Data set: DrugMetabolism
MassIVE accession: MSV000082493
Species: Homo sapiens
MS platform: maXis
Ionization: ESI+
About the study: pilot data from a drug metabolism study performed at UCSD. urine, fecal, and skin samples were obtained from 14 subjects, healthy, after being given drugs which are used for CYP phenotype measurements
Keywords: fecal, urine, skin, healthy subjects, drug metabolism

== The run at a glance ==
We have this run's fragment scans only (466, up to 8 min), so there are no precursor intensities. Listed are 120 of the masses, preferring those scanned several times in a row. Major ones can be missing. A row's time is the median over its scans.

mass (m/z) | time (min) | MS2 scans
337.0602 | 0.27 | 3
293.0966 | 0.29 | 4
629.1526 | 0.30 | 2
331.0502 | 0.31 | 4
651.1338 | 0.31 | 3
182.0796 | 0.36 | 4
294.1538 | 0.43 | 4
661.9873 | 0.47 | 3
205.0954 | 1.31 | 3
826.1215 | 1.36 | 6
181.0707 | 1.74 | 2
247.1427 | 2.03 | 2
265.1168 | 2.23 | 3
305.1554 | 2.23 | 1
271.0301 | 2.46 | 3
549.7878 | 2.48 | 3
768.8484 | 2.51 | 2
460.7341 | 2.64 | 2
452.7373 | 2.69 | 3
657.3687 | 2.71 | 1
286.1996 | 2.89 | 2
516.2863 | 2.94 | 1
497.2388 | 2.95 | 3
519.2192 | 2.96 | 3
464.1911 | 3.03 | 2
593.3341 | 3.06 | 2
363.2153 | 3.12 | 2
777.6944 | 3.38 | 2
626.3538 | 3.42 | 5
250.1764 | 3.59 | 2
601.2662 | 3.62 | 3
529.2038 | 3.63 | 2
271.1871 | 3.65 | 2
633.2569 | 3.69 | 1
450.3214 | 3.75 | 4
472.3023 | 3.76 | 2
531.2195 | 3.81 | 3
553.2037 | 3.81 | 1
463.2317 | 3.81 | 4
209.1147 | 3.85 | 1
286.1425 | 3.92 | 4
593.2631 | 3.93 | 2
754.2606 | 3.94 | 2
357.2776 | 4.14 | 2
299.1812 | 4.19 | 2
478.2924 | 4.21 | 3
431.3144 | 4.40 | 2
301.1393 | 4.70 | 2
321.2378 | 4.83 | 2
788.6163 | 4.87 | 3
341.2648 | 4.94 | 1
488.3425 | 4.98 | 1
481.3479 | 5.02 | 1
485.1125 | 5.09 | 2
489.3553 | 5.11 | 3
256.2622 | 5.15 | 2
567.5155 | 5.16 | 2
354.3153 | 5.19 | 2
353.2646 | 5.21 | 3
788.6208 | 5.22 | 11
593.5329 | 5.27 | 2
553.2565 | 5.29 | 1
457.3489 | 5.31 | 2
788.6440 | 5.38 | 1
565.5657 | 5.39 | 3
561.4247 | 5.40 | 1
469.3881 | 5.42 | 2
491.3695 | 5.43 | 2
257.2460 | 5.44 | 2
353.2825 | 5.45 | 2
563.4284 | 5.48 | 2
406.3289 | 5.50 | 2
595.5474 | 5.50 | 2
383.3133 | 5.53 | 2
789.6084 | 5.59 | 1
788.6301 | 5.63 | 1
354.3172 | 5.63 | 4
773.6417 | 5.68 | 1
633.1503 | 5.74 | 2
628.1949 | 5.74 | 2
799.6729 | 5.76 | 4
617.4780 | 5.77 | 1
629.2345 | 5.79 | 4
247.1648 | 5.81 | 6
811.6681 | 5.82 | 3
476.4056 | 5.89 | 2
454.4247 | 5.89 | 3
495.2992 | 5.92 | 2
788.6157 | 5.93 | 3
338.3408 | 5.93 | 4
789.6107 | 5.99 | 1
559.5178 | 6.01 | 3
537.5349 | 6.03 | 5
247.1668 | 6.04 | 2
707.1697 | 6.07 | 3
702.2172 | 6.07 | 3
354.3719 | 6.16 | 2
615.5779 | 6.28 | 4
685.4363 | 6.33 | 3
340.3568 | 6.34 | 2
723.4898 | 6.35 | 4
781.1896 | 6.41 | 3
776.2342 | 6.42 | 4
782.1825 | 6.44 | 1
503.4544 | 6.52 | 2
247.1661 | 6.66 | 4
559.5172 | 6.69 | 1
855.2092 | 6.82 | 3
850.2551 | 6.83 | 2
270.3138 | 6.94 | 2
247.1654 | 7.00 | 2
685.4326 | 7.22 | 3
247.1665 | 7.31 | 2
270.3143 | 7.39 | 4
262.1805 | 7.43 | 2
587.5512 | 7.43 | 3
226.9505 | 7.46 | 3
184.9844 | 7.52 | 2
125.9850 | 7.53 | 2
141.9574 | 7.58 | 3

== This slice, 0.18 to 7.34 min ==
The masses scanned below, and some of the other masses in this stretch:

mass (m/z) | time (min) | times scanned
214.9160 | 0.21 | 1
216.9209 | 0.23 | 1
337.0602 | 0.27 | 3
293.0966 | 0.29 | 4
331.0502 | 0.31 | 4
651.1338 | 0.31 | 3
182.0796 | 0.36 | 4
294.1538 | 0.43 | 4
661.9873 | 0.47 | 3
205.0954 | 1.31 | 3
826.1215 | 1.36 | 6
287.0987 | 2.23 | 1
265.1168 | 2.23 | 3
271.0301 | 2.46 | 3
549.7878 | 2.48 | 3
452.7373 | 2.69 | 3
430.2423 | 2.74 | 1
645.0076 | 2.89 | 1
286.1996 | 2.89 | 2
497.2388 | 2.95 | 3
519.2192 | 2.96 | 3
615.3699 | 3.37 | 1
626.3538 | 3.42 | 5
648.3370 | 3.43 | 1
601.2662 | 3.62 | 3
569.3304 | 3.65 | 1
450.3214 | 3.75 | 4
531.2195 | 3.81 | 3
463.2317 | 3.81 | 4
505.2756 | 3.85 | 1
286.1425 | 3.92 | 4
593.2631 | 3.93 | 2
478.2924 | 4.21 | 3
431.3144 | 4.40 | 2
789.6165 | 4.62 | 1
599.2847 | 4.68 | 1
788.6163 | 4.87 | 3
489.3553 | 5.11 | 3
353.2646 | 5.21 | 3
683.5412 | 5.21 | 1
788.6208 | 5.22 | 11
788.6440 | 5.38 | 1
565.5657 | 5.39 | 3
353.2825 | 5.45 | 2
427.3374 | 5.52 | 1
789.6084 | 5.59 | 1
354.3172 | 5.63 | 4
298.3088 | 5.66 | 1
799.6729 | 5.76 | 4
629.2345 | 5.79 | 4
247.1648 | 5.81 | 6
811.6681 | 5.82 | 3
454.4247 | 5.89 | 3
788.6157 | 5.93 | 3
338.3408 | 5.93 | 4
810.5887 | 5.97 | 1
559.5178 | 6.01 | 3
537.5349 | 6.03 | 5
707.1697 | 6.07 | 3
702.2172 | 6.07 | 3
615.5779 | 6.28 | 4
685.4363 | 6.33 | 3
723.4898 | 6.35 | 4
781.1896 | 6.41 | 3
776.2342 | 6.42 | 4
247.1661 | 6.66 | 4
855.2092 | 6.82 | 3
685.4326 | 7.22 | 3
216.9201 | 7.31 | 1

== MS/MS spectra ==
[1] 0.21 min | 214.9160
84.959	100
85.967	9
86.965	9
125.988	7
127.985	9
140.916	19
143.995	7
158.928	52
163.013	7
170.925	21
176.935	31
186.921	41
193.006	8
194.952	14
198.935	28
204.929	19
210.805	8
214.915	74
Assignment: Reads as inorganic or metal-containing ion. Estimated probability 0.80.

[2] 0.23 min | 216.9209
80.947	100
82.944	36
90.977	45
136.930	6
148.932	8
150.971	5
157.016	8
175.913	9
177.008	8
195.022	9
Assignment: Reads as salt cluster ion (C2O2ClF3Na3+). Estimated probability 0.97.

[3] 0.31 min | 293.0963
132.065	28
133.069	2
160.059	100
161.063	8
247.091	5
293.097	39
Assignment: [M+H]+ of C10H16N2O8, probably EDTA, O=C(O)CN(CCN(CC(=O)O)CC(=O)O)CC(=O)O. Estimated probability 0.80. Class: Carboxylic acids and derivatives.
Chance of each structure for C10H16N2O8 [M+H]+:
0.80 EDTA, O=C(O)CN(CCN(CC(=O)O)CC(=O)O)CC(=O)O
0.20 not listed
Assigned peaks:
m/z 132.065 C5H10NO3+
m/z 160.059 C6H10NO4+ (*CCN(CC(=O)O)CC(=O)O)
m/z 247.091 C9H15N2O6+
m/z 293.097 C10H17N2O8+ (precursor)

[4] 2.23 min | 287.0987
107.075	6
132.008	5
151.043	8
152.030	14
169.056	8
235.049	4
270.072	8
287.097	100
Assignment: Ion C13H16N2NaO4+, likely [M+Na]+ of C13H16N2O4; structure open. Estimated probability 0.86. Class: Carboxylic acids and derivatives.
Chance of each structure for C13H16N2O4 [M+Na]+:
0.30 Phenylacetylglutamine, NC(=O)CCC(NC(=O)Cc1ccccc1)C(=O)O
0.70 not listed
Assigned peaks:
m/z 152.030 C5H7NNaO3+
m/z 270.072 C13H13NNaO4+
m/z 287.097 C13H16N2NaO4+ (precursor)

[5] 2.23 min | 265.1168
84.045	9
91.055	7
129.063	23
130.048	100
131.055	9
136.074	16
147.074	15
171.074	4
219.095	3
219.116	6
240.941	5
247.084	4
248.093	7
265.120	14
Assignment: Elutes with scan 4, and together they fit one molecule, C13H16N2O4, as [M+Na]+ there and [M+H]+ here. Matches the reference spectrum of Phenylacetylglutamine. Formula C13H16N2O4, ion [M+H]+, structure NC(=O)CCC(NC(=O)Cc1ccccc1)C(=O)O. Compound class: Carboxylic acids and derivatives.
Assigned peaks:
m/z 84.045 C4H6NO+
m/z 130.048 C5H8NO3+ (*C(CCC(N)=O)C(=O)O)
m/z 136.074 C8H10NO+ (*NC(=O)Cc1ccccc1)
m/z 248.093 C13H14NO4+

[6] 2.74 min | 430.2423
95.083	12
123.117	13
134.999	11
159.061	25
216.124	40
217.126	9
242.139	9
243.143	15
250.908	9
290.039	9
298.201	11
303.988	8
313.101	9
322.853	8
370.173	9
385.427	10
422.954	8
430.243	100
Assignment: Ion formula C21H36NO8+; adduct and structure open. This scan alone may not settle the call.

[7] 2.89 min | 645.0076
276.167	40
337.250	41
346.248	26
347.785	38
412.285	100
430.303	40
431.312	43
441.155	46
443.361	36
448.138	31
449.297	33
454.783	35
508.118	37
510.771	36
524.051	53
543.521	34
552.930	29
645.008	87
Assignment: No confident match or formula.

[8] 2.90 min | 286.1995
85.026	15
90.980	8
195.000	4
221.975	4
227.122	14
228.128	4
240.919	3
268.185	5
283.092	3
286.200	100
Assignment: Best ion formula, uncertain: C15H28NO4+.

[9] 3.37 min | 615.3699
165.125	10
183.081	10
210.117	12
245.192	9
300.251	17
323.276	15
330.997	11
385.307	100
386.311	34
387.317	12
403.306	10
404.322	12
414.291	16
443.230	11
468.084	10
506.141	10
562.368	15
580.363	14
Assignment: Ion C32H55O11+, likely [M+H]+ of C32H54O11; structure open. Estimated probability 0.74.
Chance of each structure for C32H54O11 [M+H]+:
0.11 CC(O)C(O)CCC(C)C1CCC2C3C(O)CC4CC(OC5OC(C(=O)O)C(O)C(O)C5O)CCC4(C)C3CC(O)C12C (in silico)
0.89 not listed
Assigned peaks:
m/z 183.081 C13H11O+
m/z 385.307 C26H41O2+
m/z 403.306 C22H43O6+
m/z 443.230 C22H35O9+

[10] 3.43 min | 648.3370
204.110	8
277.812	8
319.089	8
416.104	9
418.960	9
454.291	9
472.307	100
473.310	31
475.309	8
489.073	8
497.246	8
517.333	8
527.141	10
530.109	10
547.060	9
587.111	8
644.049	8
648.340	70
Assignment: Formula candidates: C34H50NO11+, score 0.15. Precursor loses C6H8O6 to 472.307.

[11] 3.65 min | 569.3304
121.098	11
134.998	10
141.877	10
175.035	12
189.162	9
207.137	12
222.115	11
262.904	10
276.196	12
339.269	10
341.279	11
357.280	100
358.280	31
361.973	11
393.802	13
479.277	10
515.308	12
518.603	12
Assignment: Best ion formula, uncertain: C30H49O10+. Estimated probability 0.77. Class: Steroids and steroid derivatives.
Chance of each structure for C30H48O10 [M+H]+:
0.14 hyodeoxycholate 6-O-(beta-glucuronate), CC(CCC(=O)O)C1CCC2C3CC(OC4OC(C(=O)O)C(O)C(O)C4O)C4CC(O)CCC4(C)C3CCC12C
0.86 not listed
Assigned peaks:
m/z 189.162 C14H21+
m/z 207.137 C13H19O2+
m/z 339.269 C24H35O+
m/z 341.279 C24H37O+
m/z 357.280 C24H37O2+
m/z 479.277 C30H39O5+

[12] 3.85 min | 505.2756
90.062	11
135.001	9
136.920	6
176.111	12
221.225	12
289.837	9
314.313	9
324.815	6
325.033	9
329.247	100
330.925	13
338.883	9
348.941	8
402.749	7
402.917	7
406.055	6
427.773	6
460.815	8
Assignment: Ion C26H42NaO8+, likely [M+Na]+ of C26H42O8; structure open. This scan alone may not settle the call. Estimated probability 0.89.

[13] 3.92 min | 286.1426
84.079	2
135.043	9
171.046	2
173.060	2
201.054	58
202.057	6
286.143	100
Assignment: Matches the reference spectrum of Piperine. Formula C17H19NO3, ion [M+H]+, structure O=C(C=CC=Cc1ccc2c(c1)OCO2)N1CCCCC1. Compound class: Alkaloids and derivatives.
Assigned peaks:
m/z 135.043 C8H7O2+
m/z 173.060 C11H9O2+ (*C=CC=Cc1ccc2c(c1)OCO2)
m/z 201.054 C12H9O3+ (*C(=O)C=CC=Cc1ccc2c(c1)OCO2)
m/z 286.143 C17H20NO3+ (precursor)

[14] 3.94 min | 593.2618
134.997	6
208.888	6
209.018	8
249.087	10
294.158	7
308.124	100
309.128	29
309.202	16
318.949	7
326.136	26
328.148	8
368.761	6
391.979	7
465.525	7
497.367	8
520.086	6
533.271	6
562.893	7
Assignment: Comes out with scan 13, and the two masses fit one molecule, C17H19NO3, as [M+H]+ there and [2M+Na]+ here. That would make the ion C34H38N2NaO6+.
Assigned peaks:
m/z 328.148 C17H23NNaO4+

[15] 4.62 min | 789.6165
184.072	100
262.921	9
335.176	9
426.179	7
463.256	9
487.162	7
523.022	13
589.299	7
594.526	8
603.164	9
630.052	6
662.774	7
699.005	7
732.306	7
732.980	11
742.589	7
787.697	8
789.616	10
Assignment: Tentatively the lipid PC 36:1 (C44H86NO8P, [M+H]+). The selected precursor is its M+1 isotope peak. Estimated probability 0.63.

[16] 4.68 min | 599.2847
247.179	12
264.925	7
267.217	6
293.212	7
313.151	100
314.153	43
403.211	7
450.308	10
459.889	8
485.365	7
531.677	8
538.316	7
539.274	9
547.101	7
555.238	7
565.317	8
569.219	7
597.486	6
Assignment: Ion C34H39N4O6+, likely [M+H]+ of C34H38N4O6; structure open. Estimated probability 0.87. Class: Tetrapyrroles and derivatives. This scan alone may not settle the call.
Chance of each structure for C34H38N4O6 [M+H]+:
0.06 C=CC1=C(C)C(=O)NC1=Cc1[nH]c(C(C)c2[nH]c(C=C3NC(=O)C(C)=C3C=C)c(C)c2CCC(=O)O)c(CCC(=O)O)c1C
0.04 C=CC1=C(C)C(=Cc2[nH]c(Cc3[nH]c(C=C4NC(=O)C(C)=C4C=C)c(C)c3CCC(=O)O)c(CCC(=O)OC)c2C)NC1=O
0.04 C=CC1=C(C)C(=Cc2[nH]c(Cc3[nH]c(C=C4NC(=O)C(C)=C4C=C)c(C)c3CCC(=O)OC)c(CCC(=O)O)c2C)NC1=O
0.03 C=CC1=C(C)C(=O)NC1=Cc1[nH]c(Cc2[nH]c(C=C3NC(=O)C(C)=C3C=C)c(C)c2CCC(=O)OC)c(CCC(=O)O)c1C
0.83 not listed
Assigned peaks:
m/z 247.179 C15H23N2O+
m/z 267.217 C14H27N4O+
m/z 293.212 C18H29O3+

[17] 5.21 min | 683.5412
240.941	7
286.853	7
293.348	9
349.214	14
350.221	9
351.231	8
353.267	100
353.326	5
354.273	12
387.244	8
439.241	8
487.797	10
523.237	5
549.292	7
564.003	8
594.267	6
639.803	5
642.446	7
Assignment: Ion formula C38H76NaO8+; adduct and structure open. This scan alone may not settle the call. Estimated probability 0.92.

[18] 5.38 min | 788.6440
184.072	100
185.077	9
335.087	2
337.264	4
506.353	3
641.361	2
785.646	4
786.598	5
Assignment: Likely the lipid PC O-37:1 (C45H90NO7P, [M+H]+). This scan alone may not settle the call. Estimated probability 0.81.
Assigned peaks:
m/z 184.072 C5H15NO4P+

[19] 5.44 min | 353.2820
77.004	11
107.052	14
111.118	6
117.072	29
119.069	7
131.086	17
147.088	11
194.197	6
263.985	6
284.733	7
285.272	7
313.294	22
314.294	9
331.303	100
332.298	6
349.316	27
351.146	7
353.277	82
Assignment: Low-mass fragments fit 119.069 C5H11O3+, 111.118 C8H15+.

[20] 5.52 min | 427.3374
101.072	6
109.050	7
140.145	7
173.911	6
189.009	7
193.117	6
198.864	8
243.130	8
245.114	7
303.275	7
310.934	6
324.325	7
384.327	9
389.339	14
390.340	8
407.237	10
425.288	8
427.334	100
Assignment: Ion formula C23H48NaO5+; adduct and structure open. Another ion of the same compound would help confirm this.

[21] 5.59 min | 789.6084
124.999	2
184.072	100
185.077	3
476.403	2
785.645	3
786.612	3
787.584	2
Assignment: Ion C43H86N2O8P+, likely [M+NH4]+ of C43H82NO8P; structure open. Estimated probability 0.87. Class: Glycerophospholipids.
Assigned peaks:
m/z 184.072 C5H15NO4P+

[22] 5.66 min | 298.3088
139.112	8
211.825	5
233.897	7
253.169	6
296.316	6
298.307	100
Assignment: Best ion formula, uncertain: C19H40NO+.

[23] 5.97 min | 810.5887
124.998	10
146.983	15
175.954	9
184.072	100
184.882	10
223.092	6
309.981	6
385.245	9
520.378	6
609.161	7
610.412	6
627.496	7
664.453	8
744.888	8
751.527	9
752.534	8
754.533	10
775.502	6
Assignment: Best ion formula, uncertain: C44H86NNaO8P+. Estimated probability 0.87. Class: Glycerophospholipids. Another ion of the same compound would help confirm this.
Assigned peaks:
m/z 146.983 C4H4O4P+
m/z 223.092 C10H16NaO4+
m/z 610.412 C32H62NNaO6P+
m/z 751.527 C41H77NaO8P+
m/z 754.533 C40H78NNaO8P+

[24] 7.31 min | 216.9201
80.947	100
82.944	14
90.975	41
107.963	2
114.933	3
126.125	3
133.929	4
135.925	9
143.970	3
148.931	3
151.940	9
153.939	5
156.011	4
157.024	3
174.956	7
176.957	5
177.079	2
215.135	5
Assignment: Reads as salt cluster ion (C2O2ClF3Na3+). Estimated probability 0.97.

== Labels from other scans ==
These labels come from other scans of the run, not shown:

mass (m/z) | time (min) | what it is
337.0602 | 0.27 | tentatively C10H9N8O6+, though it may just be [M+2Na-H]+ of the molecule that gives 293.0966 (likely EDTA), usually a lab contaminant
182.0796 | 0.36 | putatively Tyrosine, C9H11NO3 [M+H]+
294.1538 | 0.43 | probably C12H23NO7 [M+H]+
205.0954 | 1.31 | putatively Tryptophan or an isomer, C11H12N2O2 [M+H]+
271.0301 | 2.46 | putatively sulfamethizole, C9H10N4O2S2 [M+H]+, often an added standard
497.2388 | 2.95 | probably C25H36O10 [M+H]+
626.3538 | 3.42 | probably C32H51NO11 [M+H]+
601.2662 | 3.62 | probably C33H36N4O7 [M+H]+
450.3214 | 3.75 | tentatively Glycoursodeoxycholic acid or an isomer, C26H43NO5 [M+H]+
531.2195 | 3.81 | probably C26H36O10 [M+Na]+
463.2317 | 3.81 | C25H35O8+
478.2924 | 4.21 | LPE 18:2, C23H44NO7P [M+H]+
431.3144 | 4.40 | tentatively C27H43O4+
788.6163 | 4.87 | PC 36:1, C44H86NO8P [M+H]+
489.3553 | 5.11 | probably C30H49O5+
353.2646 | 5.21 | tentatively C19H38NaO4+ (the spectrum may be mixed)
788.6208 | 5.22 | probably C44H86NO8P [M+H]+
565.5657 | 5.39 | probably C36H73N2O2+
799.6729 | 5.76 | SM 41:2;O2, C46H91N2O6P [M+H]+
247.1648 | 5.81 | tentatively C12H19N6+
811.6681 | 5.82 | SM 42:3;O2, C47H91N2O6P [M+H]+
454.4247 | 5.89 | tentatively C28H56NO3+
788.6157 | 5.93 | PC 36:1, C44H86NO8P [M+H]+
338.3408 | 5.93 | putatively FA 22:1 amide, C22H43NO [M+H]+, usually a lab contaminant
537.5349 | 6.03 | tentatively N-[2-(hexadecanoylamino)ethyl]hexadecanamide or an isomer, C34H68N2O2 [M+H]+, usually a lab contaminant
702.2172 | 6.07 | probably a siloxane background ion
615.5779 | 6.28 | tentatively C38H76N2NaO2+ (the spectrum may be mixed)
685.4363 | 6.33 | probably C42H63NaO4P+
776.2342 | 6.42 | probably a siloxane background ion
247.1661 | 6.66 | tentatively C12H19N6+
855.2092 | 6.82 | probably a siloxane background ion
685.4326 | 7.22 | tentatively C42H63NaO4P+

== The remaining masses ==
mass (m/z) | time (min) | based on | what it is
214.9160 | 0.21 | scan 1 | probably an inorganic or metal-containing ion
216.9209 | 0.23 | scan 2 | probably a salt cluster ion
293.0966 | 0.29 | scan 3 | likely EDTA, C10H16N2O8 [M+H]+, usually a lab contaminant
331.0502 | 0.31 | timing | probably [M+K]+ of the molecule that gives 293.0966 (likely EDTA), usually a lab contaminant
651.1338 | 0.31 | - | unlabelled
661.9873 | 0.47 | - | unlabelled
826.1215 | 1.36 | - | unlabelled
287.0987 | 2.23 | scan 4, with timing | probably [M+Na]+ of the molecule that gives 265.1168 (putatively Phenylacetylglutamine)
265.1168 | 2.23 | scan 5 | putatively Phenylacetylglutamine, C13H16N2O4 [M+H]+
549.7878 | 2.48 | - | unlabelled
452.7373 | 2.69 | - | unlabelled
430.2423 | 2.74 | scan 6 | probably C21H36NO8+
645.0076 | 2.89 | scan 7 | unlabelled
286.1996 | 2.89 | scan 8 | tentatively C15H28NO4+
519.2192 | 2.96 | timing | probably [M+Na]+ of the molecule that gives 497.2388 (C25H36O10)
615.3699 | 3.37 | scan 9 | probably C32H54O11 [M+H]+
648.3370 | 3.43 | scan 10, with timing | probably [M+Na]+ of the molecule that gives 626.3538 (C32H51NO11)
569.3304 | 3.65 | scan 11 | tentatively C30H49O10+
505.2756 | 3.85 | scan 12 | probably C26H42O8 [M+Na]+
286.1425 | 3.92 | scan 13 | putatively Piperine, C17H19NO3 [M+H]+
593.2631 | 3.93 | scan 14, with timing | probably [2M+Na]+ of the molecule that gives 286.1425 (putatively Piperine)
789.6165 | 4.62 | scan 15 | perhaps an isotope peak of C44H87NO8P+
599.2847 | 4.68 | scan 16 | probably C34H38N4O6 [M+H]+
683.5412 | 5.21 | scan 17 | probably C38H76NaO8+
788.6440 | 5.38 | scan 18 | likely PC O-37:1, C45H90NO7P [M+H]+
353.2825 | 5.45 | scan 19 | unlabelled
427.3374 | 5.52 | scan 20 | probably C23H48NaO5+
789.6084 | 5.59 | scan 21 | probably C43H82NO8P [M+NH4]+
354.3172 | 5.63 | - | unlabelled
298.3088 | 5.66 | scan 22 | tentatively C19H40NO+
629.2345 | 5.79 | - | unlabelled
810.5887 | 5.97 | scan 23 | tentatively C44H86NNaO8P+
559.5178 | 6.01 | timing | probably [M+Na]+ of the molecule that gives 537.5349 (tentatively N-[2-(hexadecanoylamino)ethyl]hexadecanamide or an isomer), usually a lab contaminant
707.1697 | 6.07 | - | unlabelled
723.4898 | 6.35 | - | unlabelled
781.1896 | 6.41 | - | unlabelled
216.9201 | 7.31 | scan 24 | probably a salt cluster ion

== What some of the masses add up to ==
- At 0.29 min, 2 masses probably come from one molecule, likely EDTA (C10H16N2O8), usually a lab contaminant: 293.0966 [M+H]+ and 331.0502 [M+K]+.
- At 2.23 min, 2 masses probably come from one molecule, putatively Phenylacetylglutamine (C13H16N2O4): 265.1168 [M+H]+ and 287.0987 [M+Na]+.
- At 2.95 min, 2 masses probably come from one molecule, C25H36O10: 497.2388 [M+H]+ and 519.2192 [M+Na]+.
- At 3.42 min, 2 masses probably come from one molecule, C32H51NO11: 626.3538 [M+H]+ and 648.3370 [M+Na]+.
- At 3.92 min, 2 masses probably come from one molecule, putatively Piperine (C17H19NO3): 286.1425 [M+H]+ and 593.2631 [2M+Na]+.
- At 6.03 min, 2 masses probably come from one molecule, tentatively N-[2-(hexadecanoylamino)ethyl]hexadecanamide or an isomer (C34H68N2O2), usually a lab contaminant: 537.5349 [M+H]+ and 559.5178 [M+Na]+.